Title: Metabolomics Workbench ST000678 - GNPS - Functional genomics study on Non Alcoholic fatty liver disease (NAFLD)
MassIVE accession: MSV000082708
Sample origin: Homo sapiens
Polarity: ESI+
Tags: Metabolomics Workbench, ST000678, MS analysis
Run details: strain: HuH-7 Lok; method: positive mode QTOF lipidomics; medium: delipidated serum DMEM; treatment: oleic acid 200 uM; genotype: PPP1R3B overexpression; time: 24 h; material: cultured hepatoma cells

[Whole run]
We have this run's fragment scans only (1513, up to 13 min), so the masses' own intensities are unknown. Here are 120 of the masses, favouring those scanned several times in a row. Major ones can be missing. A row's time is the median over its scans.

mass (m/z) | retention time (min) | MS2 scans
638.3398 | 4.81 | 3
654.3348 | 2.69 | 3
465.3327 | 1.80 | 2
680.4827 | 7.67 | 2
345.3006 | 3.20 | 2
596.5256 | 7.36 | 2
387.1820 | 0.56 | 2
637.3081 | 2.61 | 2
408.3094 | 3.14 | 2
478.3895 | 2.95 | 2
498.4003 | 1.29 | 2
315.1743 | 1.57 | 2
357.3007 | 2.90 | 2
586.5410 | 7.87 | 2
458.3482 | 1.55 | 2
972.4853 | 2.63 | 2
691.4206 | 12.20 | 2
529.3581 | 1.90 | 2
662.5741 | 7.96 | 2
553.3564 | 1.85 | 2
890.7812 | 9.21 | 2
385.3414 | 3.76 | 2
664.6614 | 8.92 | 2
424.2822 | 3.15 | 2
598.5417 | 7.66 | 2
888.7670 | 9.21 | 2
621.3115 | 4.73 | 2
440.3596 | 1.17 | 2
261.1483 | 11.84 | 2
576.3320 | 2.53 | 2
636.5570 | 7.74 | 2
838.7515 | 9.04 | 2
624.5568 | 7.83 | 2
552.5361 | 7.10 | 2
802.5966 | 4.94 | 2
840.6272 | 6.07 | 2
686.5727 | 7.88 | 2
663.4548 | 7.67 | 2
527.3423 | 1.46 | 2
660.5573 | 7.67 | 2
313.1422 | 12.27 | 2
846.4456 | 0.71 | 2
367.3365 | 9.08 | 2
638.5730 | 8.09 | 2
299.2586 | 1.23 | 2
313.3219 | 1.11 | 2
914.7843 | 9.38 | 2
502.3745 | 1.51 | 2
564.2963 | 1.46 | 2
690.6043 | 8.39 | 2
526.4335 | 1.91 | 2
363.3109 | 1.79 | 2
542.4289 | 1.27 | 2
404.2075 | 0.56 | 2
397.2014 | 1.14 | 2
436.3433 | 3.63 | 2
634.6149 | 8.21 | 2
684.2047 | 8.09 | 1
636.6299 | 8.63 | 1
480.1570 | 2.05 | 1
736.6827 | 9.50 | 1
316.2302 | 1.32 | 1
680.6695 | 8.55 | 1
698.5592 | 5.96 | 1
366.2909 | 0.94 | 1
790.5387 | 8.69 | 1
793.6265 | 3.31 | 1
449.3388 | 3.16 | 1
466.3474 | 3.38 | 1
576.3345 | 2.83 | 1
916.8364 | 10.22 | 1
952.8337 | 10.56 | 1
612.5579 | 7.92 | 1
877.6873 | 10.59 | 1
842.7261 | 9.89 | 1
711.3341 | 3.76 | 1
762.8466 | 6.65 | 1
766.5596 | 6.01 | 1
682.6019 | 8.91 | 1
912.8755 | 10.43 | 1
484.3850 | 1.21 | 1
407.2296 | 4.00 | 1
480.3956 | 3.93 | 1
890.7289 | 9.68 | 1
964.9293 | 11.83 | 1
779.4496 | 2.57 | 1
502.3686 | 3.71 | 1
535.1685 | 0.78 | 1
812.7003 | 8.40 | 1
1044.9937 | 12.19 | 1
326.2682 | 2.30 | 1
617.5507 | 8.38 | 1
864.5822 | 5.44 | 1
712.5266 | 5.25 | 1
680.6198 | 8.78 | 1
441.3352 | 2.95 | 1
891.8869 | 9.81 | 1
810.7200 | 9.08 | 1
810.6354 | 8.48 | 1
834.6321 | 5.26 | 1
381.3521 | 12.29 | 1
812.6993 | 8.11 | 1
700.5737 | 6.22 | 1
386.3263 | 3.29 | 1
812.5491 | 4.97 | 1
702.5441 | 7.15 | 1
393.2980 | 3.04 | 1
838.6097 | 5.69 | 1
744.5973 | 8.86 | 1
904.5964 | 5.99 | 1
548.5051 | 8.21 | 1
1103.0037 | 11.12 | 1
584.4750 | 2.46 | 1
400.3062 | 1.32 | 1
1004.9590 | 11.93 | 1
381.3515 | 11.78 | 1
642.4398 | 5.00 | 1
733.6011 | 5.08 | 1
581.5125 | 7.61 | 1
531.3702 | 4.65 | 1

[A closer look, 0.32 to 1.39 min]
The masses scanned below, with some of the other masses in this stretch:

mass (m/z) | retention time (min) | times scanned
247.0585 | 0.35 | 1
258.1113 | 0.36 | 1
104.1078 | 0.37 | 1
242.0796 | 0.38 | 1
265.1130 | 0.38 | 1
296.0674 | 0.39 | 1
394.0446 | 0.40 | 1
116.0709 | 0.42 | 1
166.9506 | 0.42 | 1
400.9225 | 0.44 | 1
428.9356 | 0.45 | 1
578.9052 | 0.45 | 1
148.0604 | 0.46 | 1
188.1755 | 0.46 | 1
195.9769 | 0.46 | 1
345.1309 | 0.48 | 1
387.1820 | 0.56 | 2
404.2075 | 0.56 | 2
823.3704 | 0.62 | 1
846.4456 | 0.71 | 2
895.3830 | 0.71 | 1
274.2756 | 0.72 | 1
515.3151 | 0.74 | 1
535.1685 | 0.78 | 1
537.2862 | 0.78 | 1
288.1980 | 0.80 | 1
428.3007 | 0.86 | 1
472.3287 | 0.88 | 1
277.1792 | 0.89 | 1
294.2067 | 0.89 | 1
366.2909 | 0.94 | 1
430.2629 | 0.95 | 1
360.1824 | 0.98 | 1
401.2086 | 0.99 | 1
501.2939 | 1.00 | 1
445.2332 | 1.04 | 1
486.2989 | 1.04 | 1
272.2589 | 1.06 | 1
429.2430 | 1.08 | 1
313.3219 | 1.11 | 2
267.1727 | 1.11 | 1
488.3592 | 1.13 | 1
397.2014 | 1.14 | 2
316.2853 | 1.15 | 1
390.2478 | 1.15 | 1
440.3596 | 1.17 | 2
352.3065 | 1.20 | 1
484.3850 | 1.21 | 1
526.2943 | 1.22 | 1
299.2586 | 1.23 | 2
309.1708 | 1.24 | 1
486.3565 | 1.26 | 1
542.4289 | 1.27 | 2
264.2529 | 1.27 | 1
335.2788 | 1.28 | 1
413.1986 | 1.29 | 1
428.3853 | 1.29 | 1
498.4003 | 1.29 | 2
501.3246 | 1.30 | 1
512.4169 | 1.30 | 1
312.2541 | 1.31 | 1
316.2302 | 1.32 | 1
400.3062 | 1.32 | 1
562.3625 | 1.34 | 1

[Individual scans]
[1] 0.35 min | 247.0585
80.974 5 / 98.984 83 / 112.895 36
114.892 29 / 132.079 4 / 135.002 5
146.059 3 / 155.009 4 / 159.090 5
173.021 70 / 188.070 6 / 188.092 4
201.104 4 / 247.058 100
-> C6H16O8P+; most likely C6H15O8P as [M+H]+. No structure assigned. (p = 0.92).
Assigned peaks:
  247.058 C6H16O8P+ precursor
  173.021 C3H10O6P+ (C3H6O2 lost)
  98.984 H4O4P+
  80.974 H2O3P+
Candidates for C6H15O8P [M+H]+, with the chance of each:
  glycero-3-phospho-(1'-glycerol), O=P(O)(OCC(O)CO)OCC(O)CO, p=0.50
  bis(1,3-dihydroxypropan-2-yl) hydrogen phosphate, O=P(O)(OC(CO)CO)OC(CO)CO, p=0.15
  something else, p=0.35

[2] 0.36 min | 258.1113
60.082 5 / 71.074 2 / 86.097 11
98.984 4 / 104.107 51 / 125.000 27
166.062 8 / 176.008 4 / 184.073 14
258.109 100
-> Neutral formula C8H20NO6P ([M+H]+); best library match Glycero-3-phosphocholine, SMILES C[N+](C)(C)CCOP(=O)([O-])OCC(O)CO. Class: Lipids and lipid-like molecules / Glycerophospholipids.
Assigned peaks:
  258.109 C8H21NO6P+ precursor
  184.073 C5H15NO4P+ (C3H6O2 lost)
  166.062 C5H13NO3P+ (C3H8O3 lost)
  125.000 C2H6O4P+
  104.107 C5H14NO+
  98.984 H4O4P+
  86.097 C5H12N+

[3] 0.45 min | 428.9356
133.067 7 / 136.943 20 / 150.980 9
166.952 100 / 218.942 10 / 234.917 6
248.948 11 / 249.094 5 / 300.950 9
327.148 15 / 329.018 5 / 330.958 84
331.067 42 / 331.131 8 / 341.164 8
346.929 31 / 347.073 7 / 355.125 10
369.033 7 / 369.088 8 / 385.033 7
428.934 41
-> Reads as inorganic or metal-containing ion. (p = 0.80)

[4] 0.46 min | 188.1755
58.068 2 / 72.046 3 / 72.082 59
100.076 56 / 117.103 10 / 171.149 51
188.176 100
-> [M+H]+, C9H21N3O, CC(=O)NCCCNCCCCN, N1-Acetylspermidine [level 2]. (Carboximidic acids and derivatives).
Assigned peaks:
  188.176 C9H22N3O+ precursor
  171.149 C9H19N2O+ (NH3 lost)
  117.103 C5H13N2O+ from *NCCCNC(C)=O
  100.076 C5H10NO+ from *CCCNC(C)=O

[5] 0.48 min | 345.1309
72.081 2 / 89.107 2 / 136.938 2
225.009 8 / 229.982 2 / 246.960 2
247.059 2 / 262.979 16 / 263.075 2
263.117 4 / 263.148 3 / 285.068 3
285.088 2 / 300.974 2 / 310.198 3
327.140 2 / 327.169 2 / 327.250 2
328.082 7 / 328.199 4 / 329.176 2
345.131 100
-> Low-mass fragments fit 89.107 C4H13N2+, 72.081 C4H10N+. Formula: undetermined. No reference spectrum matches.

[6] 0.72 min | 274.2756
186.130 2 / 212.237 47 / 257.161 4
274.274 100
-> Ranked ion formulas (unconfirmed): C16H36NO2+, score 0.69. The first would be C16H35NO2 as [M+H]+. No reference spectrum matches.

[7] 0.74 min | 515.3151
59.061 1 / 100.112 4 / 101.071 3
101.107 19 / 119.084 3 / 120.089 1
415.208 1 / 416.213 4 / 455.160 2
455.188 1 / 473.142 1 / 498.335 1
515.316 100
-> Low-mass fragments fit 101.107 C5H13N2+, 101.071 C4H9N2O+, 100.112 C6H14N+, 59.061 C2H7N2+. Formula: undetermined. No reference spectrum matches.

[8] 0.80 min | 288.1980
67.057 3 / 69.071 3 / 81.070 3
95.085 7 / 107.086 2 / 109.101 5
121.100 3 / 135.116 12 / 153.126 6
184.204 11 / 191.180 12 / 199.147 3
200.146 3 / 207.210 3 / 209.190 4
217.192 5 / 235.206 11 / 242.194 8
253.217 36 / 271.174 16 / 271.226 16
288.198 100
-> Low-mass fragments fit 109.101 C8H13+, 107.086 C8H11+, 95.085 C7H11+, 81.070 C6H9+. Formula: undetermined. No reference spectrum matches.

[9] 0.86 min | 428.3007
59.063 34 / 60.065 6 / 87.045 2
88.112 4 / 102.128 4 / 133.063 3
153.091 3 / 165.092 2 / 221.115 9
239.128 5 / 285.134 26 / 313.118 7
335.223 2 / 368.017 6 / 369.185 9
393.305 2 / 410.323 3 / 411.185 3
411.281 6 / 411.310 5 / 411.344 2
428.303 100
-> Low-mass fragments fit 102.128 C6H16N+, 88.112 C5H14N+, 87.045 C4H7O2+. Formula: undetermined. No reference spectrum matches.

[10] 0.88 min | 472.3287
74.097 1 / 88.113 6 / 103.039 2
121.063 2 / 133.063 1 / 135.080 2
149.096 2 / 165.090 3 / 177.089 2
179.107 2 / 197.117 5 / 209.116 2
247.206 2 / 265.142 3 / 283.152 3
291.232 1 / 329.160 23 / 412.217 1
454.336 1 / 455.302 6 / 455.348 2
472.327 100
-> Precursor loses NH3 to 455.302. Low-mass fragments fit 103.039 C4H7O3+, 88.113 C5H14N+, 74.097 C4H12N+. Formula: undetermined. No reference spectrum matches.

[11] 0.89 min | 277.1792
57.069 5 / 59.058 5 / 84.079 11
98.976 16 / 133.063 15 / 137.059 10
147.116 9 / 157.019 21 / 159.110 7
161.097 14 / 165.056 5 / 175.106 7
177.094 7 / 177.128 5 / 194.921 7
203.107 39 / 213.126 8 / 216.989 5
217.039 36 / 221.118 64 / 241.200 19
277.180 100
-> Low-mass fragments fit 147.116 C11H15+, 57.069 C4H9+. Formula: undetermined. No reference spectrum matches.

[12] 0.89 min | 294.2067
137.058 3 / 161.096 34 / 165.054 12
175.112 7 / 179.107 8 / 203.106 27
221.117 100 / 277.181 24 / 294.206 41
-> Composition C17H28NO3+; not identified further. (p = 1.00). Likely class: Benzene and substituted derivatives.
Assigned peaks:
  294.206 C17H28NO3+ precursor
  277.181 C17H25O3+ (NH3 lost)
  221.117 C13H17O3+ (C4H11N lost)
  179.107 C11H15O2+
  175.112 C12H15O+
  165.054 C9H9O3+
  161.096 C11H13O+

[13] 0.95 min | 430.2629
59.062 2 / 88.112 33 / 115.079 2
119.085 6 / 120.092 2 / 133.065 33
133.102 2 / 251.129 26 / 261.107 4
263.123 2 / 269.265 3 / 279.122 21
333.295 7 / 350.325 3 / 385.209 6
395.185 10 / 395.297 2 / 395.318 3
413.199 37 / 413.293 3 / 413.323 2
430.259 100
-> Low-mass fragments fit 119.085 C9H11+, 88.112 C5H14N+. Formula: undetermined. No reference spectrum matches.

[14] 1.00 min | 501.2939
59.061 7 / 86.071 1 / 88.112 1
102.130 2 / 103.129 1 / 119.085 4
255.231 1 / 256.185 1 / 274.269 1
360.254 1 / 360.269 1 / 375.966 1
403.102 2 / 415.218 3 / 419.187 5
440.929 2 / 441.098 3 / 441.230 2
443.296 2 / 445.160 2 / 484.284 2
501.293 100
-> Low-mass fragments fit 119.085 C9H11+, 88.112 C5H14N+, 86.071 C3H8N3+. Formula: undetermined. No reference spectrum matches.

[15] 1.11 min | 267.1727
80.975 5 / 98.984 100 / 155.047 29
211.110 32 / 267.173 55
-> [M+H]+ of C12H27O4P: Tributyl phosphate, CCCCOP(=O)(OCCCC)OCCCC. (p = 0.92). Likely class: Organic phosphoric acids and derivatives.
Assigned peaks:
  267.173 C12H28O4P+ precursor
  211.110 C8H20O4P+ from *OP(=O)(OCCCC)OCCCC
  155.047 C4H12O4P+
  98.984 H4O4P+
Candidates for C12H27O4P [M+H]+, with the chance of each:
  Tributyl phosphate, CCCCOP(=O)(OCCCC)OCCCC, p=0.92
  something else, p=0.08

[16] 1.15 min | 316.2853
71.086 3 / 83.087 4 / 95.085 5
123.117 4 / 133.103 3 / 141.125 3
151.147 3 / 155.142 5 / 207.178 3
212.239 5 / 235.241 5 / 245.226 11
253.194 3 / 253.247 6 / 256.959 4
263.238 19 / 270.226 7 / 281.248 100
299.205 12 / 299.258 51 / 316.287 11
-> C18H38NO3+; most likely C18H34O3 as [M+NH4]+. No structure assigned. (p = 0.96). Likely class: Fatty Acyls.
Assigned peaks:
  316.287 C18H38NO3+ precursor
  299.258 C18H35O3+ (NH3 lost)
  281.248 C18H33O2+ (H2O + NH3 lost)
  263.238 C18H31O+ (2 H2O + NH3 lost)
  245.226 C18H29+
  95.085 C7H11+
Candidates for C18H34O3 [M+NH4]+, with the chance of each:
  10-Oxooctadecanoic acid, CCCCCCCCC(=O)CCCCCCCCC(=O)O, p=0.19
  FA 18:1+1O, CCCCCCCCC1OC1CCCCCCCC(=O)O, p=0.13
  9-Oxooctadecanoic acid, CCCCCCCCCC(=O)CCCCCCCC(=O)O, p=0.10
  8-oxo-octadecanoic acid, CCCCCCCCCCC(=O)CCCCCCC(=O)O, p=0.03
  12-Oxooctadecanoic acid, CCCCCCC(=O)CCCCCCCCCCC(=O)O, p=0.03
  something else, p=0.52

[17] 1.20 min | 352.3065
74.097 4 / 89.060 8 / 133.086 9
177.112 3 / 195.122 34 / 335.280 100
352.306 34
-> C18H42NO5+; most likely C18H38O5 as [M+NH4]+. No structure assigned. (p = 0.92). Likely class: Organooxygen compounds.
Assigned peaks:
  352.306 C18H42NO5+ precursor
  335.280 C18H39O5+ (NH3 lost)
  195.122 C8H19O5+
Candidates for C18H38O5 [M+NH4]+, with the chance of each:
  2-[2-[2-(2-decoxyethoxy)ethoxy]ethoxy]ethanol, CCCCCCCCCCOCCOCCOCCOCCO, p=0.49
  2-[2-[2-[2-(8-methylnonoxy)ethoxy]ethoxy]ethoxy]ethanol, CC(C)CCCCCCCOCCOCCOCCOCCO, p=0.04
  something else, p=0.47

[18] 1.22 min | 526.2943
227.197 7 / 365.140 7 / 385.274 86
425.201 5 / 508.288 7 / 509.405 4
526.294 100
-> Level 3: LPE 22:6 | C27H44NO7P | [M+H]+. The chain is known only by its carbons and double bonds.
Assigned peaks:
  526.294 C27H45NO7P+ precursor
  385.274 C25H37O3+

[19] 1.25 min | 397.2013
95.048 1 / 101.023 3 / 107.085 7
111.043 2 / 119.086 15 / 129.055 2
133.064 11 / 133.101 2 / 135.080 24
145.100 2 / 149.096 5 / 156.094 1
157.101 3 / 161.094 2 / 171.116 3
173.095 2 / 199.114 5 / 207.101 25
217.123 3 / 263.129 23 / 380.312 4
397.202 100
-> Best ion formula, uncertain: C24H29O5+. (p = 0.58).
Assigned peaks:
  397.202 C24H29O5+ precursor
  263.129 C15H19O4+
  217.123 C14H17O2+
  207.101 C12H15O3+
  173.095 C12H13O+
  171.116 C13H15+
  157.101 C12H13+
  149.096 C10H13O+
  135.080 C9H11O+
  133.101 C10H13+
  133.064 C9H9O+
  129.055 C6H9O3+
  119.086 C9H11+
  111.043 C6H7O2+
  107.085 C8H11+
  101.023 C4H5O3+
  95.048 C6H7O+
Candidates for C24H30O6 [M+H-H2O]+, with the chance of each:
  Dimethyldibenzylidene sorbitol, Cc1ccc(C2OC3COC(c4ccc(C)c(C)c4)OC3C(C(O)CO)O2)cc1C, p=0.10
  Cc1cc(C)cc(C2OC3COC(c4cc(C)cc(C)c4)OC3C(C(O)CO)O2)c1, p=0.03
  something else, p=0.87

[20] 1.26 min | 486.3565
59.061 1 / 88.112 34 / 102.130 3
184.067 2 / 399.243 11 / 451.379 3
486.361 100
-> Low-mass fragments fit 88.112 C5H14N+. Ranked ion formulas (unconfirmed): C30H48NO4+, score 0.08. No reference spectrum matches.

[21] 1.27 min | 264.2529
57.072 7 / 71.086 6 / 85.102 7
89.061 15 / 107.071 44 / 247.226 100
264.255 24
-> C14H34NO3+; most likely C14H30O3 as [M+NH4]+. No structure assigned. (p = 0.93).
Assigned peaks:
  264.255 C14H34NO3+ precursor
  247.226 C14H31O3+ (NH3 lost)
  107.071 C4H11O3+
  85.102 C6H13+
  71.086 C5H11+
Candidates for C14H30O3 [M+NH4]+, with the chance of each:
  2-(2-decoxyethoxy)ethanol, CCCCCCCCCCOCCOCCO, p=0.42
  2-[2-(8-methylnonoxy)ethoxy]ethanol, CC(C)CCCCCCCOCCOCCO, p=0.05
  2-[2-(3-methylnonoxy)ethoxy]ethanol, CCCCCCC(C)CCOCCOCCO, p=0.04
  2-[2-(7-methylnonoxy)ethoxy]ethanol, CCC(C)CCCCCCOCCOCCO, p=0.03
  something else, p=0.46

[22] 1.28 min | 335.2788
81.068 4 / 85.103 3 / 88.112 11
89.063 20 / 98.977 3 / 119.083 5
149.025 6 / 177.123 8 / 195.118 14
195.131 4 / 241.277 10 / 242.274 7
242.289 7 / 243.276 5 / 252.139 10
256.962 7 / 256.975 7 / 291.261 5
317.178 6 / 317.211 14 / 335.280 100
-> Appears at about the same time as scan 17, and the two masses fit one molecule, C18H38O5, as [M+NH4]+ there and [M+H]+ here. That would make the ion C18H39O5+.

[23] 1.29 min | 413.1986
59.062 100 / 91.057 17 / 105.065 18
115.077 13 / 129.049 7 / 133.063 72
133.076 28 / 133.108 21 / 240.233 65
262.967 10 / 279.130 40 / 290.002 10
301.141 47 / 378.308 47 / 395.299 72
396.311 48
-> Low-mass fragments fit 133.076 C8H9N2+, 105.065 C3H9N2O2+. Formula: undetermined. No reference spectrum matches.

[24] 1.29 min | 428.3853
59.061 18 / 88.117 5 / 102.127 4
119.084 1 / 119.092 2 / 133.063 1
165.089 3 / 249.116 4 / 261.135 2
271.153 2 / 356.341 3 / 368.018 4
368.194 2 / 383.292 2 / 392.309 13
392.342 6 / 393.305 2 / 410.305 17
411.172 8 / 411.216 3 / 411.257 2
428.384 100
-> Low-mass fragments fit 102.127 C6H16N+, 59.061 C2H7N2+. Formula: undetermined. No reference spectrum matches.

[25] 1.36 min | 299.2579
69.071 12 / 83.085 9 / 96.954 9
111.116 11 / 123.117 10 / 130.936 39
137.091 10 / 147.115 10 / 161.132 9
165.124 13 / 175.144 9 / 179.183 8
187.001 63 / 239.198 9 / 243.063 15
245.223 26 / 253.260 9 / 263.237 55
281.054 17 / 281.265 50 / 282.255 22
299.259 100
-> Composition C18H35O3+; not identified further. This scan alone may not settle the call.

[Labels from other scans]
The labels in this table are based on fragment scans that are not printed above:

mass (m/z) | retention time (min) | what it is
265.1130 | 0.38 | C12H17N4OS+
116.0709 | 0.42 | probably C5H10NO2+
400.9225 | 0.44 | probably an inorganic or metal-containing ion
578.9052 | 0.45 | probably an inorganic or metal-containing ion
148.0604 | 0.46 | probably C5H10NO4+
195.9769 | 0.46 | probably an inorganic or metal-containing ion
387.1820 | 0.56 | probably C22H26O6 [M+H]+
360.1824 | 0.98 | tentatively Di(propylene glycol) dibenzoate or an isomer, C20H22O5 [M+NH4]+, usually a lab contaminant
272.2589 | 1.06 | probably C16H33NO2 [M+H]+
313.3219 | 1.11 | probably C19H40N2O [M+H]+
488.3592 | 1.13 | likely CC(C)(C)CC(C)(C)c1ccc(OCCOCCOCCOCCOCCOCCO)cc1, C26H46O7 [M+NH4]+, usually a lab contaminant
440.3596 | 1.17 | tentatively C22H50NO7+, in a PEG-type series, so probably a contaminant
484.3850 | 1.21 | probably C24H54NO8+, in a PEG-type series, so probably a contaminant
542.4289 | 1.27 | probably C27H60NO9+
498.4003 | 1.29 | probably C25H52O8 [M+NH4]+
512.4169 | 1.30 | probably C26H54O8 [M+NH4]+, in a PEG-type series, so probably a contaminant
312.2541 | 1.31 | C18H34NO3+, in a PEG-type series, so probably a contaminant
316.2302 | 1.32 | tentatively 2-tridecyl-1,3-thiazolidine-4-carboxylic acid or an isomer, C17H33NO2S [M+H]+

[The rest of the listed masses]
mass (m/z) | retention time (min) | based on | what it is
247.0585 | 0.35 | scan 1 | probably C6H15O8P [M+H]+
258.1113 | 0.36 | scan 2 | putatively Glycero-3-phosphocholine, C8H20NO6P [M+H]+
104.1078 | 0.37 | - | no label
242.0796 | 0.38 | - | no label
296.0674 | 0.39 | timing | probably [M+K]+ of the molecule that gives 258.1113 (putatively Glycero-3-phosphocholine)
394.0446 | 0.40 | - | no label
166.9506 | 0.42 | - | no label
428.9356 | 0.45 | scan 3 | probably an inorganic or metal-containing ion
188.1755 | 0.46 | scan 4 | putatively N1-Acetylspermidine, C9H21N3O [M+H]+
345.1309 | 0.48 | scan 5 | no label
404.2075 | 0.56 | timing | probably [M+NH4]+ of the molecule that gives 387.1820 (C22H26O6)
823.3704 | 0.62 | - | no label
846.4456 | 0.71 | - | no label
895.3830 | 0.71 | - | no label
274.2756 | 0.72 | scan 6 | no label
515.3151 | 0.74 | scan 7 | no label
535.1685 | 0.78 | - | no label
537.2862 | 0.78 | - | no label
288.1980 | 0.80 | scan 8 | no label
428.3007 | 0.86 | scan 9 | no label
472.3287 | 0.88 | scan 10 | no label
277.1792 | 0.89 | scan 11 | no label
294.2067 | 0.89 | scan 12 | C17H28NO3+
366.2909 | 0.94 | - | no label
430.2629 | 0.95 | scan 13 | no label
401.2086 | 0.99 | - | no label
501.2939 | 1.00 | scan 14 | no label
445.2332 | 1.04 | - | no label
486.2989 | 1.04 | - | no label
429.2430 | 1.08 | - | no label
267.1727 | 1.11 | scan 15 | Tributyl phosphate, C12H27O4P [M+H]+, usually a lab contaminant
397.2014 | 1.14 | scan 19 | tentatively C24H29O5+
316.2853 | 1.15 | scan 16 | probably C18H34O3 [M+NH4]+
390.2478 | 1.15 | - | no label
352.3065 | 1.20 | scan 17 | probably C18H38O5 [M+NH4]+, in a PEG-type series, so probably a contaminant
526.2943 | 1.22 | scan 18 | LPE 22:6, C27H44NO7P [M+H]+
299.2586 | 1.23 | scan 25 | probably C18H35O3+
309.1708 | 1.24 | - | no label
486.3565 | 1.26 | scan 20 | no label
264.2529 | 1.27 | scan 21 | probably C14H30O3 [M+NH4]+, in a PEG-type series, so probably a contaminant
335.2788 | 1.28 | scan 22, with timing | probably [M+H]+ of the molecule that gives 352.3065 (C18H38O5), in a PEG-type series, so probably a contaminant
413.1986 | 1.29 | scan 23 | no label
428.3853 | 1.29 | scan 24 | no label
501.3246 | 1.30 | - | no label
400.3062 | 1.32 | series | likely a PEG-type polymer or detergent, in a series 44.026 Da apart in neutral mass
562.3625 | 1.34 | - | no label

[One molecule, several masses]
- At 0.36 min, 2 masses probably come from one molecule, putatively Glycero-3-phosphocholine (C8H20NO6P): 258.1113 [M+H]+ and 296.0674 [M+K]+.
- At 0.56 min, 2 masses probably come from one molecule, C22H26O6: 387.1820 [M+H]+ and 404.2075 [M+NH4]+.
- At 1.20 min, 2 masses probably come from one molecule, C18H38O5, in a PEG-type series, so probably a contaminant: 352.3065 [M+NH4]+ and 335.2788 [M+H]+.